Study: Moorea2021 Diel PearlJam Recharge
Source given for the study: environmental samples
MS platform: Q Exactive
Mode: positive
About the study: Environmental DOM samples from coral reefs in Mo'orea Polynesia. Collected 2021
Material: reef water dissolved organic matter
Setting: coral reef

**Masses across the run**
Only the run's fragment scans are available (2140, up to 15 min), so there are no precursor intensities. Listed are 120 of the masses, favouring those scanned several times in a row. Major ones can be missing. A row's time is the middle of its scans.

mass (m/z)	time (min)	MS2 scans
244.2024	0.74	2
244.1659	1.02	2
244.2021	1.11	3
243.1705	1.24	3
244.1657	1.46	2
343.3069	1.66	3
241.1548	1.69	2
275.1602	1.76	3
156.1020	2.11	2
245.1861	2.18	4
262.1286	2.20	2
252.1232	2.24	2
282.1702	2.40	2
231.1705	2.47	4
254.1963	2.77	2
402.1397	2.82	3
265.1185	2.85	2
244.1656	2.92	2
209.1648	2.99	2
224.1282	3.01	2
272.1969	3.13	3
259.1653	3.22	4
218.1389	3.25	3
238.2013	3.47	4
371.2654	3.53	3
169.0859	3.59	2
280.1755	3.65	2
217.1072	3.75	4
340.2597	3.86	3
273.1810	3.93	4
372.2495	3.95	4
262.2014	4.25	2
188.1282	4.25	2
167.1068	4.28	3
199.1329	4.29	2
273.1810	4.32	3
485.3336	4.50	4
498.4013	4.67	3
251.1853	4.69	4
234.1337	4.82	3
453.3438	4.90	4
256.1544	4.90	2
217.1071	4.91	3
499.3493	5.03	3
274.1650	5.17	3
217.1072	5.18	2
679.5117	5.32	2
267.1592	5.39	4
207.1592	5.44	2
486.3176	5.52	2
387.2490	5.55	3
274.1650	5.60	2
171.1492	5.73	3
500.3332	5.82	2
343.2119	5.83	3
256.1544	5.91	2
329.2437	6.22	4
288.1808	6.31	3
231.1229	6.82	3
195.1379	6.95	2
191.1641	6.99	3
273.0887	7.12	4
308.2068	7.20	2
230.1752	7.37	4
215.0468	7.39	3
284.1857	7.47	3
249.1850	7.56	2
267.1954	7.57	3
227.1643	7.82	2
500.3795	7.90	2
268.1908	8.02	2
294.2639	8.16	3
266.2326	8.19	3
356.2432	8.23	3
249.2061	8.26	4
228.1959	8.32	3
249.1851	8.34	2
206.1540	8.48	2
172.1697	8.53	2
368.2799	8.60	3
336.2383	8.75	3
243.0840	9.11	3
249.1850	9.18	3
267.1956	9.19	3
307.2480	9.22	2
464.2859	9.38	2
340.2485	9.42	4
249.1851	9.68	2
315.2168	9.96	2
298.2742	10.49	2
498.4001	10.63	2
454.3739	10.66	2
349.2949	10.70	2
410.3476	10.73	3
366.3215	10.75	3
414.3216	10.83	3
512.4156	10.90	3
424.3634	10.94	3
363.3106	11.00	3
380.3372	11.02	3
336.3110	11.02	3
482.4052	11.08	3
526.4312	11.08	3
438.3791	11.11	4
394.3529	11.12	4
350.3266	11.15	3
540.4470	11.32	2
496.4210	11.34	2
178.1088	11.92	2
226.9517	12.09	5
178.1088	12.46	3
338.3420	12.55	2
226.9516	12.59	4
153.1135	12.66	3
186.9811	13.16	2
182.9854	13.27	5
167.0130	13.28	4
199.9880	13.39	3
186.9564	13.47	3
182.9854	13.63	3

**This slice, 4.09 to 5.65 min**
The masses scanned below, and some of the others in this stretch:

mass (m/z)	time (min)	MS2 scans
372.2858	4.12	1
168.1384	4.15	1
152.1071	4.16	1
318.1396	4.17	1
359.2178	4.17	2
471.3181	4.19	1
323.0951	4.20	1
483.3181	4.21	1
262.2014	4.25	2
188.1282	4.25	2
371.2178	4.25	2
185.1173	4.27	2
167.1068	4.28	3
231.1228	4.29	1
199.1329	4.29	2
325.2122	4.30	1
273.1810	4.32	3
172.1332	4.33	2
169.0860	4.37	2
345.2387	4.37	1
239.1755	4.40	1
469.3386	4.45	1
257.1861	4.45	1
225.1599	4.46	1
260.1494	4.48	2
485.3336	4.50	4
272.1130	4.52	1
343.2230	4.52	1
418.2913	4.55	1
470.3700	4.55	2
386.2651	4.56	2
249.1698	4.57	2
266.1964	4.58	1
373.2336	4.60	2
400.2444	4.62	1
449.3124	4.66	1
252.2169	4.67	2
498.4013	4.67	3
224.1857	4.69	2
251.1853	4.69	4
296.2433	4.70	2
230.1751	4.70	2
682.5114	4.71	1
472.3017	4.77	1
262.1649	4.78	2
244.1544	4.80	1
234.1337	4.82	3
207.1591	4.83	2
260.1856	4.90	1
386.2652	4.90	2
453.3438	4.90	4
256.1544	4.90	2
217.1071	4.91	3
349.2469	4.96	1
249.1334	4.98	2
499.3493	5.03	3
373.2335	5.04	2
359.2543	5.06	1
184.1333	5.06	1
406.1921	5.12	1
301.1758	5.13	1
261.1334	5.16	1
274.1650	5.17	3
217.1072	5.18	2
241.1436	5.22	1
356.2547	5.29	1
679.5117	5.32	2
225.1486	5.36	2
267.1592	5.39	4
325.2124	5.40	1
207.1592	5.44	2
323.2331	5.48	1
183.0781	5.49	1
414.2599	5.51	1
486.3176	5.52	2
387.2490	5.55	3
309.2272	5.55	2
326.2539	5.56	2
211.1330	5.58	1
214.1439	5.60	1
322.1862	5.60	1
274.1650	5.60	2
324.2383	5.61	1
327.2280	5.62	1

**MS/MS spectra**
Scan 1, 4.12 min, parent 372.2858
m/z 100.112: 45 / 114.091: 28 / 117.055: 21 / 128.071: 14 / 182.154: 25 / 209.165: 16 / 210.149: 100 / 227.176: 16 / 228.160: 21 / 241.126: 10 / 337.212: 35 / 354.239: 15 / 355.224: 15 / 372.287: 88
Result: Tentative composition C19H38N3O4+. Estimated probability 0.67.
Assigned peaks: 372.287 C19H38N3O4+ (precursor) | 228.160 C12H22NO3+ | 227.176 C12H23N2O2+ | 210.149 C12H20NO2+ | 209.165 C12H21N2O+ | 182.154 C11H20NO+ | 128.071 C6H10NO2+ | 117.055 C5H9O3+ | 114.091 C6H12NO+ | 100.112 C6H14N+

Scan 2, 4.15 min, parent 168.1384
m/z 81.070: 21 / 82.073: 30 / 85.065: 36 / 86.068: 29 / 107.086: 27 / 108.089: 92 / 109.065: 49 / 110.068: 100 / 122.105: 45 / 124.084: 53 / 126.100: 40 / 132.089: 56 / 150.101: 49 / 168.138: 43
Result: Tentative composition C10H18NO+. Much of the strong signal is not assigned to this ion.

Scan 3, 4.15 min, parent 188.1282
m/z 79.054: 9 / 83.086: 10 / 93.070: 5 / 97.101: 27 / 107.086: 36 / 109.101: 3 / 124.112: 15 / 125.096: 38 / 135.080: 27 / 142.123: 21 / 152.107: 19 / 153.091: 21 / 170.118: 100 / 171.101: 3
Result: [M+H]+ of C9H17NO3; best candidate, uncertain: 9-amino-9-oxononanoic acid, NC(=O)CCCCCCCC(=O)O. Estimated probability 0.53. Class: Fatty Acyls.
Possible structures for C9H17NO3 [M+H]+ (probability): 9-amino-9-oxononanoic acid, NC(=O)CCCCCCCC(=O)O: 0.53 | 8-amino-7-oxononanoic acid, CC(N)C(=O)CCCCCC(=O)O: 0.07 | 8-amino-2-methyl-8-oxooctanoic acid, CC(CCCCCC(N)=O)C(=O)O: 0.05 | none of these: 0.35
Assigned peaks: 170.118 C9H16NO2+ | 153.091 C9H13O2+ | 152.107 C9H14NO+ | 142.123 C8H16NO+ | 135.080 C9H11O+ | 125.096 C8H13O+ | 124.112 C8H14N+ | 107.086 C8H11+ | 97.101 C7H13+ | 93.070 C7H9+ | 83.086 C6H11+ | 79.054 C6H7+

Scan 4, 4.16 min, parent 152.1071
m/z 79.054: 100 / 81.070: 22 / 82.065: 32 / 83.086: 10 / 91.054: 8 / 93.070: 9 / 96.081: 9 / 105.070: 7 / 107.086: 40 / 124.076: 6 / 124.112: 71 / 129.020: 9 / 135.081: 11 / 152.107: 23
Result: The ion is C9H14NO+. Estimated probability 0.99.
Assigned peaks: 152.107 C9H14NO+ (precursor) | 135.081 C9H11O+ | 124.112 C8H14N+ | 124.076 C7H10NO+ | 107.086 C8H11+ | 105.070 C8H9+ | 96.081 C6H10N+ | 93.070 C7H9+ | 91.054 C7H7+ | 83.086 C6H11+ | 82.065 C5H8N+ | 81.070 C6H9+ | 79.054 C6H7+

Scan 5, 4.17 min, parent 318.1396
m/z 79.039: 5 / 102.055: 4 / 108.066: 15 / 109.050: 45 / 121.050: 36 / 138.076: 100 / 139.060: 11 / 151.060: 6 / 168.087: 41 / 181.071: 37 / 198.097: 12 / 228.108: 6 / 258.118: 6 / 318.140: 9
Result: Losses from the precursor: C6H12O6 to 138.076. Tentative formulas, best first: C10H24NO10+ 0.79. Under C10H24NO10+: peaks explained: 258.118 C8H20NO8+, 228.108 C7H18NO7+, 198.097 C6H16NO6+, 181.071 C6H13O6+, 168.087 C5H14NO5+, 151.060 C5H11O5+, 139.060 C4H11O5+, 121.050 C4H9O4+, 109.050 C3H9O4+, 79.039 C2H7O3+.

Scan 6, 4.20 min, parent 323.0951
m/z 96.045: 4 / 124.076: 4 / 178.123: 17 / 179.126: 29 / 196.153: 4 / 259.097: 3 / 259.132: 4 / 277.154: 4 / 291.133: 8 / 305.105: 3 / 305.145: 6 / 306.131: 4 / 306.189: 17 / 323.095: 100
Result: Low-mass fragments fit 96.045 C5H6NO+.

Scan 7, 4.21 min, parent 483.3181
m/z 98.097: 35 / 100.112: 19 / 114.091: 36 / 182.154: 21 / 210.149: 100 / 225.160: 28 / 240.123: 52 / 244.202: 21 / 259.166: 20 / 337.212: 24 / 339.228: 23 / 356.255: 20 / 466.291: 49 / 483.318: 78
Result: Ion C24H43N4O6+, likely [M+H]+ of C24H42N4O6; structure open. Estimated probability 0.74.
Assigned peaks: 483.318 C24H43N4O6+ (precursor) | 466.291 C24H40N3O6+ | 356.255 C18H34N3O4+ | 339.228 C18H31N2O4+ | 337.212 C18H29N2O4+ | 259.166 C12H23N2O4+ | 244.202 C12H26N3O2+ | 240.123 C12H18NO4+ | 225.160 C12H21N2O2+ | 210.149 C12H20NO2+ | 182.154 C11H20NO+ | 114.091 C6H12NO+ | 100.112 C6H14N+ | 98.097 C6H12N+

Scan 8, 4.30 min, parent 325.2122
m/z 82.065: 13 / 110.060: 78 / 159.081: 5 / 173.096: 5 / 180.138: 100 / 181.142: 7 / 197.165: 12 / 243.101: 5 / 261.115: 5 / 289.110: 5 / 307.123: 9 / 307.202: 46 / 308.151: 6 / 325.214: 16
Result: The ion is C17H29N2O4+. Estimated probability 0.99.
Assigned peaks: 325.214 C17H29N2O4+ (precursor) | 307.202 C17H27N2O3+ | 197.165 C11H21N2O+ | 180.138 C11H18NO+ | 173.096 C12H13O+ | 159.081 C11H11O+ | 110.060 C6H8NO+ | 82.065 C5H8N+

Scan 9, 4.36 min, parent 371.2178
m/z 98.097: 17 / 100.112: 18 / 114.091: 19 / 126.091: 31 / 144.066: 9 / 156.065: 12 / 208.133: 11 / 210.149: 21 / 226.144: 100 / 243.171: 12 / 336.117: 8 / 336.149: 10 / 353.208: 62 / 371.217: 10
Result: Tentative composition C18H31N2O6+. Estimated probability 0.80.
Assigned peaks: 371.217 C18H31N2O6+ (precursor) | 353.208 C18H29N2O5+ | 243.171 C12H23N2O3+ | 226.144 C12H20NO3+ | 210.149 C12H20NO2+ | 208.133 C12H18NO2+ | 156.065 C7H10NO3+ | 144.066 C6H10NO3+ | 126.091 C7H12NO+ | 114.091 C6H12NO+ | 100.112 C6H14N+ | 98.097 C6H12N+

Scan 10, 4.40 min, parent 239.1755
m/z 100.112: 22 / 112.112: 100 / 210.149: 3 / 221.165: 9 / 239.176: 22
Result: Ion C13H23N2O2+, likely [M+H]+ of C13H22N2O2; structure open. Estimated probability 0.87.
Assigned peaks: 239.176 C13H23N2O2+ (precursor) | 221.165 C13H21N2O+ | 112.112 C7H14N+ | 100.112 C6H14N+

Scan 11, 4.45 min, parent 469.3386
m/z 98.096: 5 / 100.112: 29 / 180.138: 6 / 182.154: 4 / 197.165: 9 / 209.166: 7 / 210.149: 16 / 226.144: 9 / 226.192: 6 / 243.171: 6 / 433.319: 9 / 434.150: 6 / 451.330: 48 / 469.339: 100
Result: Ion C24H45N4O5+, likely [M+H]+ of C24H44N4O5; structure open. Estimated probability 0.93. Class: Lactams.
Assigned peaks: 469.339 C24H45N4O5+ (precursor) | 433.319 C24H41N4O3+ | 243.171 C12H23N2O3+ | 226.192 C12H24N3O+ | 226.144 C12H20NO3+ | 210.149 C12H20NO2+ | 209.166 C12H21N2O+ | 197.165 C11H21N2O+ | 182.154 C11H20NO+ | 180.138 C11H18NO+ | 100.112 C6H14N+ | 98.096 C6H12N+

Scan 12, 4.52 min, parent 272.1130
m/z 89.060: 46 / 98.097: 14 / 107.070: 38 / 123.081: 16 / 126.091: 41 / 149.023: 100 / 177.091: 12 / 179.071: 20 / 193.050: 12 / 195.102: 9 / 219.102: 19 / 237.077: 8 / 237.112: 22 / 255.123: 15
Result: The ion is C12H18NO6+. Estimated probability 1.00. Class: Benzene and substituted derivatives.
Assigned peaks: 237.077 C12H13O5+ | 195.102 C11H15O3+ | 193.050 C10H9O4+ | 179.071 C10H11O3+ | 177.091 C11H13O2+ | 149.023 C8H5O3+ | 123.081 C8H11O+ | 107.070 C4H11O3+ | 89.060 C4H9O2+

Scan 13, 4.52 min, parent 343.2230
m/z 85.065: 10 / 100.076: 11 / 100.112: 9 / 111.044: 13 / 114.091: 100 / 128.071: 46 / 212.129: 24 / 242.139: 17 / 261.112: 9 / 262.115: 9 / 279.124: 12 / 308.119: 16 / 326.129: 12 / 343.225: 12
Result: Ion C17H31N2O5+, likely [M+H]+ of C17H30N2O5; structure open. Estimated probability 0.72.
Assigned peaks: 343.225 C17H31N2O5+ (precursor) | 242.139 C12H20NO4+ | 212.129 C11H18NO3+ | 128.071 C6H10NO2+ | 114.091 C6H12NO+ | 111.044 C6H7O2+ | 100.112 C6H14N+ | 100.076 C5H10NO+ | 85.065 C5H9O+

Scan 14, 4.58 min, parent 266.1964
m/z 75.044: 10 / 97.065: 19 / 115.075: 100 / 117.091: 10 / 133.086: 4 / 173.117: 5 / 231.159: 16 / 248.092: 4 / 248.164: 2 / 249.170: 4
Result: Ion C12H28NO5+, likely [M+NH4]+ of C12H24O5; structure open. Estimated probability 0.99.
Assigned peaks: 231.159 C12H23O4+ | 173.117 C9H17O3+ | 133.086 C6H13O3+ | 117.091 C6H13O2+ | 115.075 C6H11O2+ | 97.065 C6H9O+ | 75.044 C3H7O2+

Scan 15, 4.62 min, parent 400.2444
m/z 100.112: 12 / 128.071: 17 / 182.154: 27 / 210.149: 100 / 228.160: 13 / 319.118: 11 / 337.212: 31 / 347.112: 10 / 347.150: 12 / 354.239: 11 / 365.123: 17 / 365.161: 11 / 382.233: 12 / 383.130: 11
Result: The ion is C19H34N3O6+. Estimated probability 0.91.
Assigned peaks: 354.239 C18H32N3O4+ | 337.212 C18H29N2O4+ | 228.160 C12H22NO3+ | 210.149 C12H20NO2+ | 182.154 C11H20NO+ | 128.071 C6H10NO2+ | 100.112 C6H14N+

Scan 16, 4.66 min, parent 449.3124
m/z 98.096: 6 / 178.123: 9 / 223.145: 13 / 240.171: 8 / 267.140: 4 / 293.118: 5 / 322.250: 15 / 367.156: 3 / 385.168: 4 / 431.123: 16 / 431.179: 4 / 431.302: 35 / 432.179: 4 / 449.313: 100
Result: Tentative composition C24H41N4O4+. A better scan would help confirm this. Estimated probability 0.79.
Assigned peaks: 449.313 C24H41N4O4+ (precursor) | 431.302 C24H39N4O3+ | 322.250 C20H34O3+• | 240.171 C12H22N3O2+ | 223.145 C12H19N2O2+ | 178.123 C11H16NO+ | 98.096 C6H12N+

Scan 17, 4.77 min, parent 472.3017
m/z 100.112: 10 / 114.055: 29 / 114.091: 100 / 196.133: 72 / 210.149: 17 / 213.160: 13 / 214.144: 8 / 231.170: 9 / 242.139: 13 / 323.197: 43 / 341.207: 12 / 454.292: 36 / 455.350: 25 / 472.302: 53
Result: Ion C23H42N3O7+, likely [M+H]+ of C23H41N3O7; structure open. Estimated probability 0.96.
Assigned peaks: 472.302 C23H42N3O7+ (precursor) | 454.292 C23H40N3O6+ | 341.207 C17H29N2O5+ | 323.197 C17H27N2O4+ | 242.139 C12H20NO4+ | 231.170 C11H23N2O3+ | 214.144 C11H20NO3+ | 213.160 C11H21N2O2+ | 210.149 C12H20NO2+ | 196.133 C11H18NO2+ | 114.091 C6H12NO+ | 114.055 C5H8NO2+ | 100.112 C6H14N+

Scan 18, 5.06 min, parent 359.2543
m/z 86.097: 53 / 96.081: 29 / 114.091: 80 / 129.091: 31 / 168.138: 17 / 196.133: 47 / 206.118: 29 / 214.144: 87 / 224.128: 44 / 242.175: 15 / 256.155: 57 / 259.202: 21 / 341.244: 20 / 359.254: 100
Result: Ion C18H35N2O5+, likely [M+H]+ of C18H34N2O5; structure open. Estimated probability 0.98. Class: Fatty Acyls.
Assigned peaks: 359.254 C18H35N2O5+ (precursor) | 341.244 C18H33N2O4+ | 259.202 C13H27N2O3+ | 256.155 C13H22NO4+ | 242.175 C13H24NO3+ | 214.144 C11H20NO3+ | 196.133 C11H18NO2+ | 168.138 C10H18NO+ | 129.091 C7H13O2+ | 114.091 C6H12NO+ | 96.081 C6H10N+ | 86.097 C5H12N+

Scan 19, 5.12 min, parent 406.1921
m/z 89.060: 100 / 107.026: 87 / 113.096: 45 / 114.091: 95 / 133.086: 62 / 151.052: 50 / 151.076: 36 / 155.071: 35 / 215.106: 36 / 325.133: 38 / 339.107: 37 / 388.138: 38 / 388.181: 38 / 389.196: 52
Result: Losses from the precursor: H2O to 388.181. Low-mass fragments fit 155.071 C8H11O3+, 151.076 C9H11O2+, 133.086 C6H13O3+, 114.091 C6H12NO+, 113.096 C7H13O+, 89.060 C4H9O2+.

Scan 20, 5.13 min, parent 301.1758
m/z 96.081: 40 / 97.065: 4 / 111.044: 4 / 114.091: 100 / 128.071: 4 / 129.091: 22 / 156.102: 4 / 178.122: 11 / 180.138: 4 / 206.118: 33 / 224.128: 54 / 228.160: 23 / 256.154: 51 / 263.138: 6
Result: The ion is C14H25N2O5+. Estimated probability 0.96. Class: Fatty Acyls.
Assigned peaks: 256.154 C13H22NO4+ | 228.160 C12H22NO3+ | 224.128 C12H18NO3+ | 206.118 C12H16NO2+ | 180.138 C11H18NO+ | 178.122 C11H16NO+ | 156.102 C8H14NO2+ | 129.091 C7H13O2+ | 128.071 C6H10NO2+ | 114.091 C6H12NO+ | 111.044 C6H7O2+ | 97.065 C6H9O+ | 96.081 C6H10N+

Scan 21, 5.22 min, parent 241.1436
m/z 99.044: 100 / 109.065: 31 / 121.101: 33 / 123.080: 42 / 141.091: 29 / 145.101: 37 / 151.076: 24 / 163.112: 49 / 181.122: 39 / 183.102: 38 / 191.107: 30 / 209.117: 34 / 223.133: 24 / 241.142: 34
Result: Ion C13H21O4+, likely [M+H]+ of C13H20O4; structure open. A better scan would help confirm this. Estimated probability 0.91.
Assigned peaks: 241.142 C13H21O4+ (precursor) | 223.133 C13H19O3+ | 209.117 C12H17O3+ | 191.107 C12H15O2+ | 183.102 C10H15O3+ | 181.122 C11H17O2+ | 163.112 C11H15O+ | 151.076 C9H11O2+ | 145.101 C11H13+ | 141.091 C8H13O2+ | 123.080 C8H11O+ | 121.101 C9H13+ | 109.065 C7H9O+ | 99.044 C5H7O2+

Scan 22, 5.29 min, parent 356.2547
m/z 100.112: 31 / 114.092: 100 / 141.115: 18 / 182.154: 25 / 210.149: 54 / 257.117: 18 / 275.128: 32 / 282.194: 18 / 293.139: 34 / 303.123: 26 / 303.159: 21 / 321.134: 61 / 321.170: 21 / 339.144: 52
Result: The ion is C18H34N3O4+. This ion alone may not settle the call. Estimated probability 0.95.
Assigned peaks: 282.194 C15H26N2O3+• | 210.149 C12H20NO2+ | 182.154 C11H20NO+ | 114.092 C6H12NO+ | 100.112 C6H14N+

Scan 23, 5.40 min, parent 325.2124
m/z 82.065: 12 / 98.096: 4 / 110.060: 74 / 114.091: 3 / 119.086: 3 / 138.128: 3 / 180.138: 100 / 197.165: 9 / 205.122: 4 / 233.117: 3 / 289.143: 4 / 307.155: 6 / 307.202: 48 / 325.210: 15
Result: Tentative composition C17H29N2O4+. Estimated probability 0.68.
Assigned peaks: 325.210 C17H29N2O4+ (precursor) | 307.202 C17H27N2O3+ | 197.165 C11H21N2O+ | 180.138 C11H18NO+ | 110.060 C6H8NO+ | 82.065 C5H8N+

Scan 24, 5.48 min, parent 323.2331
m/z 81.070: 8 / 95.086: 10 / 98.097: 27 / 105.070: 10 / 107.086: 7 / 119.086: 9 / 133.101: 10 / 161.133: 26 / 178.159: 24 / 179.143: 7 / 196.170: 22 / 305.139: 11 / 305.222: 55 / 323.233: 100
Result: Tentative composition C18H31N2O3+. Estimated probability 0.67.
Assigned peaks: 323.233 C18H31N2O3+ (precursor) | 305.222 C18H29N2O2+ | 196.170 C12H22NO+ | 179.143 C12H19O+ | 178.159 C12H20N+ | 161.133 C12H17+ | 133.101 C10H13+ | 119.086 C9H11+ | 107.086 C8H11+ | 105.070 C8H9+ | 98.097 C6H12N+ | 95.086 C7H11+ | 81.070 C6H9+

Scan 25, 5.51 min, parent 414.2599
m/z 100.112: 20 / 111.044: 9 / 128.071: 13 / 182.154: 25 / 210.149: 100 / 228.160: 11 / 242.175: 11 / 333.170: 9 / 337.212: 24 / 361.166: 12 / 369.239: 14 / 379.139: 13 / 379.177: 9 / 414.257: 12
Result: Ion C20H36N3O6+, likely [M+H]+ of C20H35N3O6; structure open. Estimated probability 0.91.
Assigned peaks: 414.257 C20H36N3O6+ (precursor) | 369.239 C19H33N2O5+ | 337.212 C18H29N2O4+ | 242.175 C13H24NO3+ | 228.160 C12H22NO3+ | 210.149 C12H20NO2+ | 182.154 C11H20NO+ | 128.071 C6H10NO2+ | 111.044 C6H7O2+ | 100.112 C6H14N+

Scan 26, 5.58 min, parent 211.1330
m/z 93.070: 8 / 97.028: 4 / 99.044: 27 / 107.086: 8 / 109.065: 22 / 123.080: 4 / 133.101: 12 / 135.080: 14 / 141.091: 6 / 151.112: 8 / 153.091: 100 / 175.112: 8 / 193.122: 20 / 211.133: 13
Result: The ion is C12H19O3+. Estimated probability 1.00.
Assigned peaks: 211.133 C12H19O3+ (precursor) | 193.122 C12H17O2+ | 175.112 C12H15O+ | 153.091 C9H13O2+ | 151.112 C10H15O+ | 141.091 C8H13O2+ | 135.080 C9H11O+ | 133.101 C10H13+ | 123.080 C8H11O+ | 109.065 C7H9O+ | 107.086 C8H11+ | 99.044 C5H7O2+ | 93.070 C7H9+

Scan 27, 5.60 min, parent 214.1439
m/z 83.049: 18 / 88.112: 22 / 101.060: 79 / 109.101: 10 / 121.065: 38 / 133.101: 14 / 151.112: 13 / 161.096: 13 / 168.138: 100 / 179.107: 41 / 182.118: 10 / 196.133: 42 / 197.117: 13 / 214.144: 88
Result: The ion is C11H20NO3+. Estimated probability 1.00.
Assigned peaks: 214.144 C11H20NO3+ (precursor) | 197.117 C11H17O3+ | 196.133 C11H18NO2+ | 182.118 C10H16NO2+ | 179.107 C11H15O2+ | 168.138 C10H18NO+ | 161.096 C11H13O+ | 151.112 C10H15O+ | 133.101 C10H13+ | 121.065 C8H9O+ | 109.101 C8H13+ | 101.060 C5H9O2+ | 88.112 C5H14N+ | 83.049 C5H7O+

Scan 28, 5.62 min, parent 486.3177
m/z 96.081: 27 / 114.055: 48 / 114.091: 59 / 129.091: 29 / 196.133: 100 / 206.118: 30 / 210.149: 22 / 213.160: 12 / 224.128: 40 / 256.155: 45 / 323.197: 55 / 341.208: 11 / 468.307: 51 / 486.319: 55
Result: Ion C24H44N3O7+, likely [M+H]+ of C24H43N3O7; structure open. Estimated probability 0.98.
Assigned peaks: 486.319 C24H44N3O7+ (precursor) | 468.307 C24H42N3O6+ | 341.208 C17H29N2O5+ | 323.197 C17H27N2O4+ | 256.155 C13H22NO4+ | 224.128 C12H18NO3+ | 213.160 C11H21N2O2+ | 210.149 C12H20NO2+ | 206.118 C12H16NO2+ | 196.133 C11H18NO2+ | 129.091 C7H13O2+ | 114.091 C6H12NO+ | 114.055 C5H8NO2+ | 96.081 C6H10N+

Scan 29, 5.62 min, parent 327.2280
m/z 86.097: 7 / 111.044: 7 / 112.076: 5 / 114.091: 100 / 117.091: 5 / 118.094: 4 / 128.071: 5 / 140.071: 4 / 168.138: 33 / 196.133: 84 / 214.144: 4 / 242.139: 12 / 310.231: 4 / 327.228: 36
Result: The ion is C17H31N2O4+. Estimated probability 1.00.
Assigned peaks: 327.228 C17H31N2O4+ (precursor) | 242.139 C12H20NO4+ | 214.144 C11H20NO3+ | 196.133 C11H18NO2+ | 168.138 C10H18NO+ | 140.071 C7H10NO2+ | 128.071 C6H10NO2+ | 117.091 C6H13O2+ | 114.091 C6H12NO+ | 112.076 C6H10NO+ | 111.044 C6H7O2+ | 86.097 C5H12N+

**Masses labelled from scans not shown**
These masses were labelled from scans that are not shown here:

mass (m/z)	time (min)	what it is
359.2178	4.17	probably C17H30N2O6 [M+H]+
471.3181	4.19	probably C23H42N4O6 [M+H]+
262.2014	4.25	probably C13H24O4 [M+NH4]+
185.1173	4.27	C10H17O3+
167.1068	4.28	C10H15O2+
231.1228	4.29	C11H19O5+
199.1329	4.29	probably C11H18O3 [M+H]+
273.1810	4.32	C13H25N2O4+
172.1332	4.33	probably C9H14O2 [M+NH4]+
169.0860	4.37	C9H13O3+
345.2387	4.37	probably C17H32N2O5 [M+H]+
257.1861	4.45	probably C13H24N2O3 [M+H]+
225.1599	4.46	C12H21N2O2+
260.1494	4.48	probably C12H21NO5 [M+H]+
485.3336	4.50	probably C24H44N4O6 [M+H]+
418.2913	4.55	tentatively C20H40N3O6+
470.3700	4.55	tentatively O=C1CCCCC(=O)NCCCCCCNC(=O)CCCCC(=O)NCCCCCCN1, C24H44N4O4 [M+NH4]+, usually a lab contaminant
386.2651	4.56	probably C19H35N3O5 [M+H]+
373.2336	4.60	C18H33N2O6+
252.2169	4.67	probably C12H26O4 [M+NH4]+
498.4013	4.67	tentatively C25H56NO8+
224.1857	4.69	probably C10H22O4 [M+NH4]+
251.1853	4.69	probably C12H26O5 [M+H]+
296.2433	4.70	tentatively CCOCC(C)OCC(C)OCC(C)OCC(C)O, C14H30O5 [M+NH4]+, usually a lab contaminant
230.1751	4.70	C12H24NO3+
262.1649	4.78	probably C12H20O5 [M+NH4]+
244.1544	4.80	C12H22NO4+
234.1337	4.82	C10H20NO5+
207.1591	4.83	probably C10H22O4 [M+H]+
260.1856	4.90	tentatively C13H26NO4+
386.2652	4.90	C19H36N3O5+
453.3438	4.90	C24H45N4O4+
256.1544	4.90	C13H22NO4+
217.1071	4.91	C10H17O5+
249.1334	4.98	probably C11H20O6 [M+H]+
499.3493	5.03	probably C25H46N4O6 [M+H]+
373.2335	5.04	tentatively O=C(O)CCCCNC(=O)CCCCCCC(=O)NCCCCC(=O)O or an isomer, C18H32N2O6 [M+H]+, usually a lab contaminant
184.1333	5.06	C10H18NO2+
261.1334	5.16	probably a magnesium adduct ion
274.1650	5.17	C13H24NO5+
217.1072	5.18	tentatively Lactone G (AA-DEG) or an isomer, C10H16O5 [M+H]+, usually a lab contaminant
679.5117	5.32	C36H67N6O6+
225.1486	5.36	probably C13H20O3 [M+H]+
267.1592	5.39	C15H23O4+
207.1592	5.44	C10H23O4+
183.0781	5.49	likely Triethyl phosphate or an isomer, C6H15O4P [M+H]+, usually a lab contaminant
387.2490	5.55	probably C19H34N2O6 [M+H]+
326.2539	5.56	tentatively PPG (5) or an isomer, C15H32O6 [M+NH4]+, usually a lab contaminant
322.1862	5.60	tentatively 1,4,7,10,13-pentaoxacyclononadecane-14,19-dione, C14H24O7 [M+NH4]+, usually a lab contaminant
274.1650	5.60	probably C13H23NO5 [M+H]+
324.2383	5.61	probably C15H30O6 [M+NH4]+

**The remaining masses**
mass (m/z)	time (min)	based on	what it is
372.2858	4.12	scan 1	tentatively C19H38N3O4+
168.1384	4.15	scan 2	tentatively C10H18NO+ (the spectrum may be mixed)
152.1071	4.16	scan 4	C9H14NO+
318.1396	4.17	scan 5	unknown
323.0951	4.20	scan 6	unknown
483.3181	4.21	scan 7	probably C24H42N4O6 [M+H]+
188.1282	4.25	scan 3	tentatively 9-amino-9-oxononanoic acid, C9H17NO3 [M+H]+
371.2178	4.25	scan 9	tentatively C18H31N2O6+
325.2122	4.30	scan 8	C17H29N2O4+
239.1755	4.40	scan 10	probably C13H22N2O2 [M+H]+
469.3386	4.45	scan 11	probably C24H44N4O5 [M+H]+
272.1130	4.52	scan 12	C12H18NO6+
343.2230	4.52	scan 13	probably C17H30N2O5 [M+H]+
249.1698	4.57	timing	probably [M+H]+ of the molecule that gives 266.1964 (C12H24O5)
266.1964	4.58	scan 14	probably C12H24O5 [M+NH4]+
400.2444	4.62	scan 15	C19H34N3O6+
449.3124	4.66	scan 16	tentatively C24H41N4O4+
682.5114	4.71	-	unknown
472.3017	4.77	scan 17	probably C23H41N3O7 [M+H]+
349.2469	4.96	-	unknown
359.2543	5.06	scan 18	probably C18H34N2O5 [M+H]+
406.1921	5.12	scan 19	unknown
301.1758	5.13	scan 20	C14H25N2O5+
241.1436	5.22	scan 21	probably C13H20O4 [M+H]+
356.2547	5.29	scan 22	probably C18H34N3O4+
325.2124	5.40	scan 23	tentatively C17H29N2O4+
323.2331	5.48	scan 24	tentatively C18H31N2O3+
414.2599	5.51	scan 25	probably C20H35N3O6 [M+H]+
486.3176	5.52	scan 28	probably C24H43N3O7 [M+H]+
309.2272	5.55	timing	probably [M+H]+ of the molecule that gives 326.2539 (tentatively PPG (5) or an isomer), usually a lab contaminant
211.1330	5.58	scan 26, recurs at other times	C12H19O3+ (perhaps background, or a peak's tail)
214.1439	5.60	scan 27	C11H20NO3+
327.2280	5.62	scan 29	C17H31N2O4+

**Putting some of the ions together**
- At 4.58 min, 2 masses probably come from one molecule, C12H24O5: 266.1964 [M+NH4]+ and 249.1698 [M+H]+.
- At 5.56 min, 2 masses probably come from one molecule, tentatively PPG (5) or an isomer (C15H32O6), usually a lab contaminant: 326.2539 [M+NH4]+ and 309.2272 [M+H]+.